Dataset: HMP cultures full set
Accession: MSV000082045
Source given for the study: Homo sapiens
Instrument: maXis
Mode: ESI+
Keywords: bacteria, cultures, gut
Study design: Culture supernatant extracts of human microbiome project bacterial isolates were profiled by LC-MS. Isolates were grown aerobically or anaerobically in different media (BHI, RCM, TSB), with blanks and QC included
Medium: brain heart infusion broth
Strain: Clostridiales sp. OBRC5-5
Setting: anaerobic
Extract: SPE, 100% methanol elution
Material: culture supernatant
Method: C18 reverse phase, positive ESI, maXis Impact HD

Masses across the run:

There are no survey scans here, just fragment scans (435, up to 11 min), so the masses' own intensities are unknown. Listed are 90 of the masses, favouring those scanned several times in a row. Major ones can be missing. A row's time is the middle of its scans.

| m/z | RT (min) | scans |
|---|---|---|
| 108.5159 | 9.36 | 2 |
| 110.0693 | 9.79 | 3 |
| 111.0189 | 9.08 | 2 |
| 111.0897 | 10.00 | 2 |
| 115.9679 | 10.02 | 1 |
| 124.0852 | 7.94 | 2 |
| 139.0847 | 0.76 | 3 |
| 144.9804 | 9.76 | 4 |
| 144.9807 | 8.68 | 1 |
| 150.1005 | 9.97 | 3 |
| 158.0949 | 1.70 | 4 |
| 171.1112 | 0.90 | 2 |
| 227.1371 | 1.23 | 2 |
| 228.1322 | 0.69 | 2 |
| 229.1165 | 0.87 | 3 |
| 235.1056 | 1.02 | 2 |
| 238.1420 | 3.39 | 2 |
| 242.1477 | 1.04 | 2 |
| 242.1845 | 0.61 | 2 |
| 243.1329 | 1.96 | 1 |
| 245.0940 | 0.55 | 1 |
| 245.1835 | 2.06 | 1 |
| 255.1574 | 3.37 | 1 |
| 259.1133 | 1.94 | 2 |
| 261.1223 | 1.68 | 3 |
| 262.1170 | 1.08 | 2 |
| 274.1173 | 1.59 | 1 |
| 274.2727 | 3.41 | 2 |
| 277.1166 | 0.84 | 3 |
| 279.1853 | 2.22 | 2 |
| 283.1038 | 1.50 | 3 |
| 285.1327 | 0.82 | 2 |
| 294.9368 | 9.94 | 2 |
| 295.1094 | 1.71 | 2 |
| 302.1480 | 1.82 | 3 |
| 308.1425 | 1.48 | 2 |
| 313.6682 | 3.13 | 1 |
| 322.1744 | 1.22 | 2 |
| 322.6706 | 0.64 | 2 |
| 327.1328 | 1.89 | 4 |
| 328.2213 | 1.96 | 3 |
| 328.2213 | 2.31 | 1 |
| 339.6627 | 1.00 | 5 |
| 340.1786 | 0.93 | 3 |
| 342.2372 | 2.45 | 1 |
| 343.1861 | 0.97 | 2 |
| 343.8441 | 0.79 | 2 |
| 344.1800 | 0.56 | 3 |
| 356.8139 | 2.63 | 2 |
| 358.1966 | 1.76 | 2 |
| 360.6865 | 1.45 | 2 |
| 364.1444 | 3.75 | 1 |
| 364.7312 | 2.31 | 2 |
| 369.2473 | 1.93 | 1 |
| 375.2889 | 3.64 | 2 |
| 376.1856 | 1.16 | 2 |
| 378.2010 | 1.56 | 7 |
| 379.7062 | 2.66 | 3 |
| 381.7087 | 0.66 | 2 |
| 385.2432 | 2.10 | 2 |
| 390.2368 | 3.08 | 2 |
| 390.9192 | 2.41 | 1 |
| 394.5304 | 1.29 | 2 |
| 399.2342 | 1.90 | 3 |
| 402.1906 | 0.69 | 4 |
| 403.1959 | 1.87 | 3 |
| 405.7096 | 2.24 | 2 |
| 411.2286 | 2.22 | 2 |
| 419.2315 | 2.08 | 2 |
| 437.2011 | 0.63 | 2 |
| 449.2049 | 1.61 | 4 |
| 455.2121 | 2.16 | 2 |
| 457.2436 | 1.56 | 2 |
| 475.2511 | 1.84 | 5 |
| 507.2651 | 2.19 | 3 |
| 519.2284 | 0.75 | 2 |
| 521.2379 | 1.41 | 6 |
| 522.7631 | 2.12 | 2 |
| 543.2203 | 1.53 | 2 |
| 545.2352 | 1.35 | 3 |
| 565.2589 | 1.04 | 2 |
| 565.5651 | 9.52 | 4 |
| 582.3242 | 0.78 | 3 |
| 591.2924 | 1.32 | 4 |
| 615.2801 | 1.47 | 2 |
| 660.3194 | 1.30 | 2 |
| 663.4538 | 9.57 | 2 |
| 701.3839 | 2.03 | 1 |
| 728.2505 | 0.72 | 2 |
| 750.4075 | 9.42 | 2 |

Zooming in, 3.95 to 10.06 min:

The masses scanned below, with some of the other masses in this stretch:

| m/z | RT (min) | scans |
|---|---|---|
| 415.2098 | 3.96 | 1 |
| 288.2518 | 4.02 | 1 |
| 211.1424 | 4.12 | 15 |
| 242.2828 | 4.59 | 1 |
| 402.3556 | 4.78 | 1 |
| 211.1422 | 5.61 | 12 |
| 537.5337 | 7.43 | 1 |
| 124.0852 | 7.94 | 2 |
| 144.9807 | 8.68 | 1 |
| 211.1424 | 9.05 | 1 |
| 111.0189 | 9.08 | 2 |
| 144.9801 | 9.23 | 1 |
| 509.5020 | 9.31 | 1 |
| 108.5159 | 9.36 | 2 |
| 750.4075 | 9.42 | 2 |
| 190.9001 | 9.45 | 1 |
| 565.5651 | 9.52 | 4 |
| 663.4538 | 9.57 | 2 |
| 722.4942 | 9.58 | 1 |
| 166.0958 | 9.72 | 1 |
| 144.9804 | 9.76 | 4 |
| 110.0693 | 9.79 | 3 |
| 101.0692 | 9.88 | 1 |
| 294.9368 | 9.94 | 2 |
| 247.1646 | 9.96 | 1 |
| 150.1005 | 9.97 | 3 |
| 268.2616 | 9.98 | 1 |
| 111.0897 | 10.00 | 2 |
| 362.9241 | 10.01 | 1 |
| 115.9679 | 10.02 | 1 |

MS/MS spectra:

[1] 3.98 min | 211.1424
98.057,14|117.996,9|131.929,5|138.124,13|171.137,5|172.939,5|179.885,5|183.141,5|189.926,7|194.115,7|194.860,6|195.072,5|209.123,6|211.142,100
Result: Composition C11H19N2O2+; not identified further. This scan alone may not settle the call.

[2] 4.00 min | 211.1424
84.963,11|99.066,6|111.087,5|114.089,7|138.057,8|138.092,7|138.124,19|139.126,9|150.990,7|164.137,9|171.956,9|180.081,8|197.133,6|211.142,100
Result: Composition C11H19N2O2+; not identified further. This scan alone may not settle the call.

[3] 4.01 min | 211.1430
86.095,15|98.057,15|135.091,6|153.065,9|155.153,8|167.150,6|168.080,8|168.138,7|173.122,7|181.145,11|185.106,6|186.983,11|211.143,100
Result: Composition C11H19N2O2+; not identified further. This scan alone may not settle the call.

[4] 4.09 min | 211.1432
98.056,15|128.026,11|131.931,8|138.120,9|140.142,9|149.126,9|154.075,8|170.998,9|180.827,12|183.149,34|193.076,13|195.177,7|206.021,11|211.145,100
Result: Composition C11H19N2O2+; not identified further. This scan alone may not settle the call.

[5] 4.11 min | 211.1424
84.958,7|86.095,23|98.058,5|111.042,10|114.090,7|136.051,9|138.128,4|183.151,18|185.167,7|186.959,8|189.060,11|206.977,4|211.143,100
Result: Composition C11H19N2O2+; not identified further. This scan alone may not settle the call.

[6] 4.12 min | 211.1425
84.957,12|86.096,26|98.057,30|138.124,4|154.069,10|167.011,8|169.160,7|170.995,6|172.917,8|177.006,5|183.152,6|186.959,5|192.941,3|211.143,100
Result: Composition C11H19N2O2+; not identified further. This scan alone may not settle the call.

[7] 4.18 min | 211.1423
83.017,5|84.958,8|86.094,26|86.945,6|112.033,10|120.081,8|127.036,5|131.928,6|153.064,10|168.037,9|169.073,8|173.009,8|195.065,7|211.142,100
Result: Composition C11H19N2O2+; not identified further. This scan alone may not settle the call.

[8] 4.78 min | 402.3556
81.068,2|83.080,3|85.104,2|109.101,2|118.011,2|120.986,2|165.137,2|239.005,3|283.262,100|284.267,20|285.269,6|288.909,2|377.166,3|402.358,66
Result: Ion formula probably C23H48NO4+. This scan alone may not settle the call.
Assigned peaks:
m/z 283.262 C18H35O2+ (loss of C5H13NO2)
m/z 402.358 precursor

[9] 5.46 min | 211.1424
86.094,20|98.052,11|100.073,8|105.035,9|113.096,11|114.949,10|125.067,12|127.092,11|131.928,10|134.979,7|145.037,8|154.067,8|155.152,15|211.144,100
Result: Composition C11H19N2O2+; not identified further. This scan alone may not settle the call.

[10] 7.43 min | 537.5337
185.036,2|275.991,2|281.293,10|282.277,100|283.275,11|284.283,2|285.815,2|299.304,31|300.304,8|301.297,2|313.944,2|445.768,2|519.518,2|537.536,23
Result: Likely N-[2-(hexadecanoylamino)ethyl]hexadecanamide, CCCCCCCCCCCCCCCC(=O)NCCNC(=O)CCCCCCCCCCCCCCC or a close isomer (C34H68N2O2, [M+H]+). Likely class: Fatty Acyls.
Assigned peaks:
m/z 281.293 C18H37N2+
m/z 282.277 C18H36NO+
m/z 283.275 C17H35N2O+
m/z 299.304 C18H39N2O+
m/z 537.536 precursor

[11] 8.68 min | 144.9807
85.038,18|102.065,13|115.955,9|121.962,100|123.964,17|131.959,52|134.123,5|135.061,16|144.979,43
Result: Ion formula probably C2H7ClO3P+. This scan alone may not settle the call. Much of the strong signal is not assigned to this ion.

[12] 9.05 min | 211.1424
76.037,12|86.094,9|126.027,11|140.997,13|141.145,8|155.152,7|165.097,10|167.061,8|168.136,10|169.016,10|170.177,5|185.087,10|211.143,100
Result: Ion formula probably C11H19N2O2+. This scan alone may not settle the call.

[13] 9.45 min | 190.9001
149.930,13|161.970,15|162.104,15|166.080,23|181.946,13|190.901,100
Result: Ion formula probably C3HClNaO2S2+.

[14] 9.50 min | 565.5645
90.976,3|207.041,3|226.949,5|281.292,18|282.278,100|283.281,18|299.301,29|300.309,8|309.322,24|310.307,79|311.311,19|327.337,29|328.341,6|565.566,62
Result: Likely N-[2-(hexadecanoylamino)ethyl]octadecanamide, CCCCCCCCCCCCCCCCCC(=O)NCCNC(=O)CCCCCCCCCCCCCCC or a close isomer (C36H72N2O2, [M+H]+). Likely class: Fatty Acyls. This scan alone may not settle the call.
Assigned peaks:
m/z 281.292 C18H37N2+
m/z 282.278 C18H36NO+
m/z 310.307 C20H40NO+
m/z 327.337 C20H43N2O+
m/z 565.566 precursor

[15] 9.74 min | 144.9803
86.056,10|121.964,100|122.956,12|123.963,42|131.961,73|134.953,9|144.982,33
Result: Ion formula probably C2H7ClO3P+. This scan alone may not settle the call. Much of the strong signal is not assigned to this ion.

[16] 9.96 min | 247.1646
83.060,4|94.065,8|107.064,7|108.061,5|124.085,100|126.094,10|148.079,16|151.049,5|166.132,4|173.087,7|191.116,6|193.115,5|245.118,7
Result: Ion formula probably C12H19N6+. This scan alone may not settle the call. Much of the strong signal is not assigned to this ion.

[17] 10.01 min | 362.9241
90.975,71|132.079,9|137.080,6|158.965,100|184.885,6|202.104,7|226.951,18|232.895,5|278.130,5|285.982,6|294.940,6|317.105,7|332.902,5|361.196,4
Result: Likely salt cluster ion.

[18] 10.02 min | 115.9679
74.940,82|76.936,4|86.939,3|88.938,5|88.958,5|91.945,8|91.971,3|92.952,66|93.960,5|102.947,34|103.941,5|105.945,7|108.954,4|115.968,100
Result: Likely inorganic or metal-containing ion.

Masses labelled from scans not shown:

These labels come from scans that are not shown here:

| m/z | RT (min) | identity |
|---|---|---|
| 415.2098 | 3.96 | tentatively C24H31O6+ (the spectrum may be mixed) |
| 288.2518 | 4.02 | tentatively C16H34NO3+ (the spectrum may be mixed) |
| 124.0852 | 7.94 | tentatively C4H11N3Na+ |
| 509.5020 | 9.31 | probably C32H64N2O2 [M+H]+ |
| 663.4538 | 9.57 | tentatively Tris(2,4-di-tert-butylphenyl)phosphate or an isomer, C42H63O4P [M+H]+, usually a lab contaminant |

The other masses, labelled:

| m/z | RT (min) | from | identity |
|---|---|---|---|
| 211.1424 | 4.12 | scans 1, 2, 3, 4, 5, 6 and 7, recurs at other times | probably C11H19N2O2+ (perhaps background, or a peak's tail) |
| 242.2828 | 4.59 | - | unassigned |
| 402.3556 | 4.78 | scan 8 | tentatively C23H48NO4+ |
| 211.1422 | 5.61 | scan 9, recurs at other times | probably C11H19N2O2+ (perhaps background, or a peak's tail) |
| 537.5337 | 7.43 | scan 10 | likely N-[2-(hexadecanoylamino)ethyl]hexadecanamide or an isomer, C34H68N2O2 [M+H]+, usually a lab contaminant |
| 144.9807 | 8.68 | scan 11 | tentatively C2H7ClO3P+ (the spectrum may be mixed) |
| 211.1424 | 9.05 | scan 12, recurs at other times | tentatively C11H19N2O2+ (perhaps background, or a peak's tail) |
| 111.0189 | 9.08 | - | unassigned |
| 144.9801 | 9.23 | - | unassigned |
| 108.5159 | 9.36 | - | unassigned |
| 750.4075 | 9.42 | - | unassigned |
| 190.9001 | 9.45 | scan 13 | tentatively C3HClNaO2S2+ |
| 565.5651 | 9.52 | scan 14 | likely N-[2-(hexadecanoylamino)ethyl]octadecanamide or an isomer, C36H72N2O2 [M+H]+, usually a lab contaminant |
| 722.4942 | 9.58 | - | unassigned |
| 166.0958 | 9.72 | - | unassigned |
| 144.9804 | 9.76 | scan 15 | tentatively C2H7ClO3P+ (the spectrum may be mixed) |
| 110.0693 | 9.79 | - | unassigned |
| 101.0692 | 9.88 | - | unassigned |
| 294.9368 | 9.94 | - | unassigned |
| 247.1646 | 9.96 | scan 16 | tentatively C12H19N6+ (the spectrum may be mixed) |
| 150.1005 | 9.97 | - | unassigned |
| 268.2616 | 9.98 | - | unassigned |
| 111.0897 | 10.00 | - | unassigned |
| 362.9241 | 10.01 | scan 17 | probably a salt cluster ion |
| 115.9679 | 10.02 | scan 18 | probably an inorganic or metal-containing ion |